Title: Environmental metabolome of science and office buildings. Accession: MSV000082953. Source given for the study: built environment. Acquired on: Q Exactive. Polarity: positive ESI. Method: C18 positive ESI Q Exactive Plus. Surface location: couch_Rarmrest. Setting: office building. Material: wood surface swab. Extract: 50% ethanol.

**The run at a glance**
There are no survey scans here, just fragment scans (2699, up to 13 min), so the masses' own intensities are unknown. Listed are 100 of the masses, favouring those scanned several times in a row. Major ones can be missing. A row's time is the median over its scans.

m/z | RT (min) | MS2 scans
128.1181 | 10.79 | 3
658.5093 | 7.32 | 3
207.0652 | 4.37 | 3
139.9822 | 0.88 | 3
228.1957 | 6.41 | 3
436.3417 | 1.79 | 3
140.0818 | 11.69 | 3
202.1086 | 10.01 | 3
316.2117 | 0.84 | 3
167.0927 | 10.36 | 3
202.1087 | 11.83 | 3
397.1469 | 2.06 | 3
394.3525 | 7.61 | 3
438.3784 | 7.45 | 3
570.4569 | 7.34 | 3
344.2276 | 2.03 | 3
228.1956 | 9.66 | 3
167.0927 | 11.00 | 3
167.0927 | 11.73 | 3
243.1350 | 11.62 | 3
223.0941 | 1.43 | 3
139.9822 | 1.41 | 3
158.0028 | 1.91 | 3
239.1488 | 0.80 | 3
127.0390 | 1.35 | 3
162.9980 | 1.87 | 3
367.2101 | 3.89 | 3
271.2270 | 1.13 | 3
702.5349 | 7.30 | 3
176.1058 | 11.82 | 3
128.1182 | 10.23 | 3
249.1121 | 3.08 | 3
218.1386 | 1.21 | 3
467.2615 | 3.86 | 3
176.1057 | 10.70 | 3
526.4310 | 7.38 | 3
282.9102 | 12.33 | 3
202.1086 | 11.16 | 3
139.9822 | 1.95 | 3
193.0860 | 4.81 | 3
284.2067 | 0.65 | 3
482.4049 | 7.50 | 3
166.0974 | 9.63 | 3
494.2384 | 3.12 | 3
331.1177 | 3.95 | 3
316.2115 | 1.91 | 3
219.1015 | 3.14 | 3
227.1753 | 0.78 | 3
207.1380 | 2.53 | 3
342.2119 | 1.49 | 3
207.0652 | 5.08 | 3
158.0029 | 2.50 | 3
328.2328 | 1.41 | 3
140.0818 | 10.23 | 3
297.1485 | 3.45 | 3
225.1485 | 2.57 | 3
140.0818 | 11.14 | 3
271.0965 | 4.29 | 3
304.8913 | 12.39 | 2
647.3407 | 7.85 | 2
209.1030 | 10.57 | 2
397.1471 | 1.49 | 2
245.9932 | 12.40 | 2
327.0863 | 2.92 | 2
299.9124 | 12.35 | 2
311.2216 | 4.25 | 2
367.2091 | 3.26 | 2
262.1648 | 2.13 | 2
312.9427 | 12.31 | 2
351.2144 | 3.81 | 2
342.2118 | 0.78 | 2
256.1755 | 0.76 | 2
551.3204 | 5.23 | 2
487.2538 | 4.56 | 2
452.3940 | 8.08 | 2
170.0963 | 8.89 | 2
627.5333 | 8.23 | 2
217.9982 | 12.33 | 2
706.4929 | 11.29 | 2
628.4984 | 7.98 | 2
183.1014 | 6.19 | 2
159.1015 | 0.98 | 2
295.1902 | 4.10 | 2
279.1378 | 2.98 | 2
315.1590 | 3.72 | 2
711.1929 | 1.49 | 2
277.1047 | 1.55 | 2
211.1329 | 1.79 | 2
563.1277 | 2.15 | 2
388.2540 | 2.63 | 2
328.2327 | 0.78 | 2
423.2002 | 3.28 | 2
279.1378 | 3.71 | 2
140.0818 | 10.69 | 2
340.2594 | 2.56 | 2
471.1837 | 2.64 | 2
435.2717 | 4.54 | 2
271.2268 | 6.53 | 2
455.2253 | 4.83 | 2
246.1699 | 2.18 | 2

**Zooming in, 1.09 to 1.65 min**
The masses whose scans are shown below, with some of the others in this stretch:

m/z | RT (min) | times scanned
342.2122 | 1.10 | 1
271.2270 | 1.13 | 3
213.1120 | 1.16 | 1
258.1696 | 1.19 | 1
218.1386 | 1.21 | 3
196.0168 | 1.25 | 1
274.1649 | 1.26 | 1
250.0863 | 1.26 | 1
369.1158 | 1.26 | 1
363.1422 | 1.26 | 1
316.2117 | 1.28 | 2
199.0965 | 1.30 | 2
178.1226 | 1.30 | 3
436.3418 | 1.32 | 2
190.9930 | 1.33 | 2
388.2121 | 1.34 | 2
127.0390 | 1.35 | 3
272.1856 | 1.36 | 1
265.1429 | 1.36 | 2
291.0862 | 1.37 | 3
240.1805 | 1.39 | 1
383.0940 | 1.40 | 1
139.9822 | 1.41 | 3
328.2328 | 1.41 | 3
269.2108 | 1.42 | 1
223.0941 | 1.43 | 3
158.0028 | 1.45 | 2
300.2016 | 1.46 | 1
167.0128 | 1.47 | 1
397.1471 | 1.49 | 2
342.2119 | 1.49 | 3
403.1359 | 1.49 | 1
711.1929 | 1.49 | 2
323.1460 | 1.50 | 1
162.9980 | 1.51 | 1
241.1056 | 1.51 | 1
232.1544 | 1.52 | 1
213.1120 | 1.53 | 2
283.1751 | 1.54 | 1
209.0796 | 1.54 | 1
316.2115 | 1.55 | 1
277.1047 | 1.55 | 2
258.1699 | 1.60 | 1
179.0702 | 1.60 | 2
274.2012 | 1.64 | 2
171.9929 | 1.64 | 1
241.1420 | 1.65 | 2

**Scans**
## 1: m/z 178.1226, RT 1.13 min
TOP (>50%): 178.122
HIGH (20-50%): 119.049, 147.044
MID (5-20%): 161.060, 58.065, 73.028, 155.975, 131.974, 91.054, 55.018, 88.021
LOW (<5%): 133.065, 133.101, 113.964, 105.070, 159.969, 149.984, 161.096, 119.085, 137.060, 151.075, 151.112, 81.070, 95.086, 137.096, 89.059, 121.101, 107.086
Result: Ion formula C11H16NO+; adduct and structure open.

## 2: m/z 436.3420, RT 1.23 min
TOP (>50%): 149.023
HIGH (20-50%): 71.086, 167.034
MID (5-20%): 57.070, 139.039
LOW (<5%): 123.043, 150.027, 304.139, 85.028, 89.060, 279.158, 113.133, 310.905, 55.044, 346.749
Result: Ion C26H46NO4+, likely [M+NH4]+ of C26H42O4; structure open. Estimated probability 0.91. Class: Benzene and substituted derivatives.
Annotated peaks:
- 57.070 C4H9+
- 71.086 C5H11+
- 123.043 C7H7O2+
- 139.039 C7H7O3+
- 149.023 C8H5O3+
- 167.034 C8H7O4+
Structure candidates for C26H42O4 [M+NH4]+, most likely first:
- Dinonyl phthalate, CCCCCCCCCOC(=O)c1ccccc1C(=O)OCCCCCCCCC 0.11
- Octyl decyl phthalate, CCCCCCCCCCOC(=O)c1ccccc1C(=O)OCCCCCCCC 0.05
- 1-O-heptyl 2-O-undecyl benzene-1,2-dicarboxylate, CCCCCCCCCCCOC(=O)c1ccccc1C(=O)OCCCCCCC 0.04
- bis(2-ethylheptyl) benzene-1,2-dicarboxylate, CCCCCC(CC)COC(=O)c1ccccc1C(=O)OCC(CC)CCCCC 0.03
- not listed 0.77

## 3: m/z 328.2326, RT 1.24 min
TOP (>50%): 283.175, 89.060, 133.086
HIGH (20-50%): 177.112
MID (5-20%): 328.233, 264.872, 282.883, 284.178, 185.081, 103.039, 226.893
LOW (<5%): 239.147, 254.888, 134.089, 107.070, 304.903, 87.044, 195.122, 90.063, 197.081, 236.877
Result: [M+NH4]+ of C14H30O7; best candidate, uncertain: CCOCCOCCOCCOCCOCCOCCO. Estimated probability 0.61. Class: Organooxygen compounds.
Annotated peaks:
- 89.060 C4H9O2+
- 103.039 C4H7O3+
- 133.086 C6H13O3+
- 177.112 C8H17O4+
- 283.175 C12H27O7+ (C2H7N lost)
- 328.233 C14H34NO7+ (precursor)
Structure candidates for C14H30O7 [M+NH4]+, most likely first:
- CCOCCOCCOCCOCCOCCOCCO 0.61
- not listed 0.39

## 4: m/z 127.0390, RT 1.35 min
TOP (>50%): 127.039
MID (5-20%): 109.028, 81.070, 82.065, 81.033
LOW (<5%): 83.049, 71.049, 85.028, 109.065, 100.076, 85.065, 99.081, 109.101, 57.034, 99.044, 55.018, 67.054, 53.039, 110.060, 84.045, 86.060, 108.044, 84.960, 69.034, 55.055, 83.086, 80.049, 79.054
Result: Ion formula C6H7O3+; adduct and structure open. Estimated probability 1.00.
Annotated peaks:
- 53.039 C4H5+ (C2H2O3 lost)
- 55.018 C3H3O+ (C3H4O2 lost)
- 55.055 C4H7+ (C2O3 lost)
- 57.034 C3H5O+ (C3H2O2 lost)
- 69.034 C4H5O+ (C2H2O2 lost)
- 71.049 C4H7O+ (C2O2 lost)
- 81.033 C5H5O+ (CH2O2 lost)
- 83.049 C5H7O+ (CO2 lost)
- 85.028 C4H5O2+ (C2H2O lost)
- 99.044 C5H7O2+ (CO lost)
- 109.028 C6H5O2+ (H2O lost)
- 127.039 C6H7O3+ (precursor)

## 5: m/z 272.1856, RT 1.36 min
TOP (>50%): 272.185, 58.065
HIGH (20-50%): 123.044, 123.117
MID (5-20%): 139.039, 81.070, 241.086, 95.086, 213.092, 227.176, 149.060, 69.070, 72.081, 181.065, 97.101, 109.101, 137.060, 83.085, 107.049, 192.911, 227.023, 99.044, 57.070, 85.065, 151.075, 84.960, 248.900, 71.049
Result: Ion formula C14H26NO4+; adduct and structure open. Estimated probability 0.92.
Annotated peaks:
- 57.070 C4H9+
- 69.070 C5H9+
- 71.049 C4H7O+
- 81.070 C6H9+ (C8H17NO4 lost)
- 83.085 C6H11+ (C8H15NO4 lost)
- 85.065 C5H9O+ (C9H17NO3 lost)
- 95.086 C7H11+ (C7H15NO4 lost)
- 97.101 C7H13+ (C7H13NO4 lost)
- 99.044 C5H7O2+ (C9H19NO2 lost)
- 107.049 C7H7O+
- 109.101 C8H13+ (C6H13NO4 lost)
- 123.044 C7H7O2+
- 123.117 C9H15+ (C5H11NO4 lost)
- 137.060 C8H9O2+
- 139.039 C7H7O3+
- 149.060 C9H9O2+
- 272.185 C14H26NO4+ (precursor)

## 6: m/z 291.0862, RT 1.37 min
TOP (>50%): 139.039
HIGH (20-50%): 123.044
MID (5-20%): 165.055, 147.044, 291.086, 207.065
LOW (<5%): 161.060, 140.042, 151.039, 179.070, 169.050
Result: Level 2: epicatechin | C15H14O6 | [M+H]+ | Oc1cc(O)c2c(c1)OC(c1ccc(O)c(O)c1)C(O)C2 Alternative with the same formula: 3`,4,4`,5,7-Pentahydroxyflavan (Oc1cc(O)c2c(c1)OC(c1ccc(O)c(O)c1)CC2O).
Annotated peaks:
- 123.044 C7H7O2+ (C8H8O4 lost)
- 139.039 C7H7O3+ (C8H8O3 lost)
- 147.044 C9H7O2+ (C6H8O4 lost)
- 151.039 C8H7O3+ (C7H8O3 lost)
- 161.060 C10H9O2+ (C5H6O4 lost)
- 165.055 C9H9O3+ (C6H6O3 lost)
- 169.050 C8H9O4+ (C7H6O2 lost)
- 179.070 C10H11O3+ (C5H4O3 lost)
- 207.065 C11H11O4+ (C4H4O2 lost)
- 291.086 C15H15O6+ (precursor)

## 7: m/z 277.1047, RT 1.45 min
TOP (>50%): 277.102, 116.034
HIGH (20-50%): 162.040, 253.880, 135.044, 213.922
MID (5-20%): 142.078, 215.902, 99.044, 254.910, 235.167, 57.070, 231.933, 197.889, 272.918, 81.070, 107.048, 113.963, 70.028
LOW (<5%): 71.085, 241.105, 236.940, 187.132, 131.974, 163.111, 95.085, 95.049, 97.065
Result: Low-mass fragments fit 116.034 C4H6NO3+, 99.044 C5H7O2+, 97.065 C6H9O+, 95.085 C7H11+, 95.049 C6H7O+, 81.070 C6H9+, 71.085 C5H11+, 70.028 C3H4NO+, 57.070 C4H9+.

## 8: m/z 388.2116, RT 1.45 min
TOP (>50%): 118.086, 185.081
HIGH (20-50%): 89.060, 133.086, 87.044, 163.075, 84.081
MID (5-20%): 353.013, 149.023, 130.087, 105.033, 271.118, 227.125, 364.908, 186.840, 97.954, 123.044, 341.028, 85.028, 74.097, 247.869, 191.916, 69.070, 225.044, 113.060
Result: Ion formula C22H30NO5+; adduct and structure open. This scan alone may not settle the call. Estimated probability 0.90.
Annotated peaks:
- 69.070 C5H9+
- 74.097 C4H12N+
- 84.081 C5H10N+
- 85.028 C4H5O2+
- 87.044 C4H7O2+
- 105.033 C7H5O+
- 113.060 C6H9O2+
- 118.086 C5H12NO2+
- 123.044 C7H7O2+
- 130.087 C6H12NO2+
- 149.023 C8H5O3+
- 163.075 C10H11O2+
- 185.081 C9H13O4+

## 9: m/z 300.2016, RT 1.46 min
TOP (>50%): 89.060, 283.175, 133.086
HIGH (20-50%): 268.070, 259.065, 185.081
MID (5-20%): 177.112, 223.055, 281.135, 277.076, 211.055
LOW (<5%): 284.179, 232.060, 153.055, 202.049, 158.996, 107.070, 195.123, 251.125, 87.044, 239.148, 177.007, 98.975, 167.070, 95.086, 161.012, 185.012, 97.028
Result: [M+NH4]+ of C12H26O7; best candidate, uncertain: Hexaethylene glycol, OCCOCCOCCOCCOCCOCCO. Estimated probability 0.65.
Annotated peaks:
- 89.060 C4H9O2+
- 133.086 C6H13O3+
- 153.055 C8H9O3+
- 283.175 C12H27O7+ (NH3 lost)
Structure candidates for C12H26O7 [M+NH4]+, most likely first:
- Hexaethylene glycol, OCCOCCOCCOCCOCCOCCO 0.65
- not listed 0.35

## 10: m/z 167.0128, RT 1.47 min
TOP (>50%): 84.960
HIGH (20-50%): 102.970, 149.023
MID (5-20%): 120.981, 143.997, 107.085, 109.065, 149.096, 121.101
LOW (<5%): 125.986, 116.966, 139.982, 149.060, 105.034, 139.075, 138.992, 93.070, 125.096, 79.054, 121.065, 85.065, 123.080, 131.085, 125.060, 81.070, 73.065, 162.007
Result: Reads as inorganic or metal-containing ion. This scan alone may not settle the call. Estimated probability 0.78.

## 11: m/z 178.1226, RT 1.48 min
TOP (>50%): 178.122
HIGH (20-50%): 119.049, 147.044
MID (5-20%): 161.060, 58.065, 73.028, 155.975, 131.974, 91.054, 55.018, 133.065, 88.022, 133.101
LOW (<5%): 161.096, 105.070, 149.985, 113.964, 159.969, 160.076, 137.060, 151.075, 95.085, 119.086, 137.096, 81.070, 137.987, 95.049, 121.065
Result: Ion formula C11H16NO+; adduct and structure open.

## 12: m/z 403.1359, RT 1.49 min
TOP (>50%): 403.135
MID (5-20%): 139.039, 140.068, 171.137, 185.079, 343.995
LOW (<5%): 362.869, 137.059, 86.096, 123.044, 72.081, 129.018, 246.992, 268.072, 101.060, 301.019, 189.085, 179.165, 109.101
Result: Low-mass fragments fit 139.039 C7H7O3+, 129.018 C5H5O4+, 123.044 C7H7O2+, 86.096 C5H12N+, 72.081 C4H10N+. Often a marker: 86.096 (leucine or isoleucine immonium); isomers are possible.

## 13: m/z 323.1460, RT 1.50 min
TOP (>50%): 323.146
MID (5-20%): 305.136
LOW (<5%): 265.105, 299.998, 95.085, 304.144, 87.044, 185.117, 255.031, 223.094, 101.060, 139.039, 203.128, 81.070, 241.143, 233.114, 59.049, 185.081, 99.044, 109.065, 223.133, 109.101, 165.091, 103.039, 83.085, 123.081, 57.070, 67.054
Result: Best ion formula, uncertain: C15H24NaO6+. Estimated probability 0.82.
Annotated peaks:
- 57.070 C4H9+
- 59.049 C3H7O+
- 67.054 C5H7+
- 81.070 C6H9+
- 83.085 C6H11+
- 87.044 C4H7O2+
- 95.085 C7H11+
- 99.044 C5H7O2+
- 101.060 C5H9O2+
- 103.039 C4H7O3+
- 109.065 C7H9O+
- 109.101 C8H13+
- 123.081 C8H11O+
- 139.039 C7H7O3+ (C8H17NaO3 lost)
- 165.091 C10H13O2+ (C5H11NaO4 lost)
- 185.081 C9H13O4+ (C6H11NaO2 lost)
- 185.117 C10H17O3+ (C5H7NaO3 lost)
- 203.128 C10H19O4+ (C5H5NaO2 lost)
- 223.094 C10H16NaO4+ (C5H8O2 lost)
- 223.133 C13H19O3+ (C2H5NaO3 lost)
- 233.114 C12H18NaO3+ (C3H6O3 lost)
- 241.143 C13H21O4+ (C2H3NaO2 lost)
- 265.105 C12H18NaO5+ (C3H6O lost)
- 305.136 C15H22NaO5+ (H2O lost)
- 323.146 C15H24NaO6+ (precursor)

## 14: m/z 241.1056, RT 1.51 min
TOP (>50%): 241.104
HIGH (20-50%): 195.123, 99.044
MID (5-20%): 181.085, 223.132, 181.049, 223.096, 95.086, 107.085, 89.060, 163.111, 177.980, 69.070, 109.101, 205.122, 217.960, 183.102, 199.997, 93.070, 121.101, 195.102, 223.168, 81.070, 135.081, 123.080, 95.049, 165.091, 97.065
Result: Mass differences fit H2O to 223.096, C2H4O2 to 181.085. Low-mass fragments fit 165.091 C10H13O2+, 163.111 C11H15O+, 135.081 C9H11O+, 123.080 C8H11O+, 121.101 C9H13+, 109.101 C8H13+, 107.085 C8H11+, 99.044 C5H7O2+, 97.065 C6H9O+, 95.086 C7H11+, 95.049 C6H7O+, 93.070 C7H9+, 89.060 C4H9O2+, 81.070 C6H9+, 69.070 C5H9+. Often a marker: 89.060 (polyethylene glycol unit); isomers are possible.

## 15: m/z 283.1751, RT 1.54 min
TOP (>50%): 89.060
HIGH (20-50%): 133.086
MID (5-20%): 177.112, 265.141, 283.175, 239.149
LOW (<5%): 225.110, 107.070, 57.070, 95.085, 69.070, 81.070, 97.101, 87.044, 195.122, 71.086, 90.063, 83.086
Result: Comes out with scan 9, and together they fit one molecule, C12H26O7, as [M+NH4]+ there and [M+H]+ here. C12H26O7, [M+H]+: Hexaethylene glycol or an isomer (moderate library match). C(COCCOCCO)OCCOCCOCCO.
Annotated peaks:
- 87.044 C4H7O2+
- 89.060 C4H9O2+ (C8H18O5 lost)
- 133.086 C6H13O3+ (C6H14O4 lost)
- 177.112 C8H17O4+ (C4H10O3 lost)
- 195.122 C8H19O5+ (C4H8O2 lost)
- 239.149 C10H23O6+ (C2H4O lost)
- 283.175 C12H27O7+ (precursor)

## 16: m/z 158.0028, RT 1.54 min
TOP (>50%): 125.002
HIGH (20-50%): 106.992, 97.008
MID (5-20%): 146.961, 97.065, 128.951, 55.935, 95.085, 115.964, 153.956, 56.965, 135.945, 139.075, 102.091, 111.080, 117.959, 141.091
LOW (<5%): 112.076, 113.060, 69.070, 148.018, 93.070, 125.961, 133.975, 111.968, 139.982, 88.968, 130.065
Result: No confident match or formula.

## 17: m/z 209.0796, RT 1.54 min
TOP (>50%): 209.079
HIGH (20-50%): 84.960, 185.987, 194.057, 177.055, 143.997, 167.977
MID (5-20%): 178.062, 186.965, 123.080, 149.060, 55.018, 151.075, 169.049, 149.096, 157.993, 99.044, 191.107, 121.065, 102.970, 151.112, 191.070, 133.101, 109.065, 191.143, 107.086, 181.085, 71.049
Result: Mass differences fit H2O to 191.070, CO to 181.085, CH4O to 177.055, C3H2O3 to 123.080. Low-mass fragments fit 169.049 C8H9O4+, 151.075 C9H11O2+, 149.096 C10H13O+, 133.101 C10H13+, 123.080 C8H11O+, 121.065 C8H9O+, 109.065 C7H9O+, 107.086 C8H11+, 99.044 C5H7O2+, 71.049 C4H7O+, 55.018 C3H3O+.

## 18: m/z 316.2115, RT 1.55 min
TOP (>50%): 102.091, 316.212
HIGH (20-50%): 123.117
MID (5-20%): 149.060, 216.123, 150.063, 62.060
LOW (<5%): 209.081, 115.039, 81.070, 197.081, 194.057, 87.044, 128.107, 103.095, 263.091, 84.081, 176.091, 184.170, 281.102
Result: Ion C16H30NO5+, likely [M+H]+ of C16H29NO5; structure open. Estimated probability 0.88.
Annotated peaks:
- 62.060 C2H8NO+
- 81.070 C6H9+
- 102.091 C5H12NO+
- 115.039 C5H7O3+
- 123.117 C9H15+ (C7H15NO5 lost)
- 149.060 C9H9O2+
- 216.123 C10H18NO4+ (C6H12O lost)
- 316.212 C16H30NO5+ (precursor)
Structure candidates for C16H29NO5 [M+H]+, most likely first:
- COC(=O)CCC(=O)OCCN1C(C)(C)CC(O)CC1(C)C 0.11
- CC1(C)CC(OC(=O)CCCC(=O)O)CC(C)(C)N1CCO (in silico) 0.03
- COC(=O)CCC(=O)OC1CC(C)(C)N(CCO)C(C)(C)C1 (in silico) 0.03
- not listed 0.83

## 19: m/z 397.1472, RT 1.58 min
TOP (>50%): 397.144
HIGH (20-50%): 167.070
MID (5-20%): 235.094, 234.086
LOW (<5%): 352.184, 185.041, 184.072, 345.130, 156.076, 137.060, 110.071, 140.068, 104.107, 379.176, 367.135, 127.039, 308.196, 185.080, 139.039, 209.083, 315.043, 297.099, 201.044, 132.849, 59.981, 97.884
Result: Mass differences fit C6H10O5 to 235.094. Low-mass fragments fit 167.070 C9H11O3+, 137.060 C8H9O2+.

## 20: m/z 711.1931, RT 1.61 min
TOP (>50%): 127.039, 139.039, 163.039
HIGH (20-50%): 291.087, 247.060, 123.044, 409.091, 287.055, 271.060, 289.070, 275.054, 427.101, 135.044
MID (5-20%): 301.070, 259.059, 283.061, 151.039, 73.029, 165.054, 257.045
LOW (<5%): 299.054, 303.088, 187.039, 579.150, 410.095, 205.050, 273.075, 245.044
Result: Ion C35H35O16+, likely [M+H]+ of C35H34O16; structure open. Estimated probability 0.98. Class: Flavonoids.
Annotated peaks:
- 73.029 C3H5O2+
- 123.044 C7H7O2+
- 127.039 C6H7O3+
- 135.044 C8H7O2+
- 139.039 C7H7O3+
- 151.039 C8H7O3+
- 163.039 C9H7O3+
- 165.054 C9H9O3+
- 187.039 C11H7O3+
- 247.060 C13H11O5+
- 257.045 C14H9O5+
- 259.059 C14H11O5+
- 271.060 C15H11O5+
- 275.054 C14H11O6+
- 283.061 C16H11O5+
- 287.055 C15H11O6+
- 289.070 C15H13O6+
- 291.087 C15H15O6+
- 299.054 C16H11O6+
- 301.070 C16H13O6+
- 409.091 C22H17O8+
- 427.101 C22H19O9+
- 579.150 C30H27O12+ (C5H8O4 lost)
Structure candidates for C35H34O16 [M+H]+, most likely first:
- Oc1cc(O)c2c(c1)OC(c1ccc(O)c(O)c1)C(OC1OCC(O)C(O)C1O)C2c1c(O)cc(O)c2c1OC(c1ccc(O)c(O)c1)C(O)C2 (in silico) 0.16
- Oc1cc(O)c2c(c1)OC(c1ccc(O)c(O)c1)C(O)C2c1c(OC2OCC(O)C(O)C2O)cc(O)c2c1OC(c1ccc(O)c(O)c1)C(O)C2 0.06
- not listed 0.78

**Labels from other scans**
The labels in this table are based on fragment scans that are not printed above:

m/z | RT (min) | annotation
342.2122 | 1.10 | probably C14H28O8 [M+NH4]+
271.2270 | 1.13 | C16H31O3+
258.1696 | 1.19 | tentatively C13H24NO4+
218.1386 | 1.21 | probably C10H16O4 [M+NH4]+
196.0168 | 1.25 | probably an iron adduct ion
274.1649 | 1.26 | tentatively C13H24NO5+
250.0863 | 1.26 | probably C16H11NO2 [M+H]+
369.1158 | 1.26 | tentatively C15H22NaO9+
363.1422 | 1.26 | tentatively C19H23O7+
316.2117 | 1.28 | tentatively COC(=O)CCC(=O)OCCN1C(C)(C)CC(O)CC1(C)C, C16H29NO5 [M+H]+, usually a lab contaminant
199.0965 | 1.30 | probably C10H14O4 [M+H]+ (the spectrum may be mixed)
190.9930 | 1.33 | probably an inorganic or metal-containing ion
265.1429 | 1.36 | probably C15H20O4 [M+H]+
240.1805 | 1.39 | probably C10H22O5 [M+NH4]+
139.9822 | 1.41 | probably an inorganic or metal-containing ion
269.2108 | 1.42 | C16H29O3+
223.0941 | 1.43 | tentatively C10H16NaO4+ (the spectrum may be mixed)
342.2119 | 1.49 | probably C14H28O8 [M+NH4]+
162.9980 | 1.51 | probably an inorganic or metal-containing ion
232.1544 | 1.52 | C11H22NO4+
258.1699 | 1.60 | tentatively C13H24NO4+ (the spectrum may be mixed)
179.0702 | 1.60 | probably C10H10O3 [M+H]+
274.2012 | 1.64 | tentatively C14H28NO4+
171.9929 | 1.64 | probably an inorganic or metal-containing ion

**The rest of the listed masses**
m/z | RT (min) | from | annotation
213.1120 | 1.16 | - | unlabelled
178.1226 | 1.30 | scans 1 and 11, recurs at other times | probably C11H16NO+ (perhaps background, or a peak's tail)
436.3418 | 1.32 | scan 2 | probably C26H42O4 [M+NH4]+
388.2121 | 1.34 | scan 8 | probably C22H30NO5+
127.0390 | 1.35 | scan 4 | C6H7O3+
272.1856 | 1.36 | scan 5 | C14H26NO4+
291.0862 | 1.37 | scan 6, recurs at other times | putatively epicatechin or an isomer, C15H14O6 [M+H]+ (perhaps background, or a peak's tail)
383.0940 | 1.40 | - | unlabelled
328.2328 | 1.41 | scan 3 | tentatively CCOCCOCCOCCOCCOCCOCCO, C14H30O7 [M+NH4]+, usually a lab contaminant
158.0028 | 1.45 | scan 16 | unlabelled
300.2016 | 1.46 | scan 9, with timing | probably [M+NH4]+ of the molecule that gives 283.1751 (tentatively Hexaethylene glycol or an isomer), usually a lab contaminant
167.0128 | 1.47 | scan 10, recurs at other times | probably an inorganic or metal-containing ion (perhaps background, or a peak's tail)
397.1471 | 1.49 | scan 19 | unlabelled
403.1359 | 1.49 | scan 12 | unlabelled
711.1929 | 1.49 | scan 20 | probably C35H34O16 [M+H]+
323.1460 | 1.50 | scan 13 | tentatively C15H24NaO6+
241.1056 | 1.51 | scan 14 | unlabelled
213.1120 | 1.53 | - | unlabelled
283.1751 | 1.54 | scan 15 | tentatively Hexaethylene glycol or an isomer, C12H26O7 [M+H]+, usually a lab contaminant
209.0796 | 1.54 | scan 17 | unlabelled
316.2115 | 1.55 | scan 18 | probably C16H29NO5 [M+H]+
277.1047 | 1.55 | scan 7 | unlabelled
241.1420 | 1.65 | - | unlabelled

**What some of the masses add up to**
- At 1.54 min, 2 masses probably come from one molecule, tentatively Hexaethylene glycol or an isomer (C12H26O7), usually a lab contaminant: 283.1751 [M+H]+ and 300.2016 [M+NH4]+.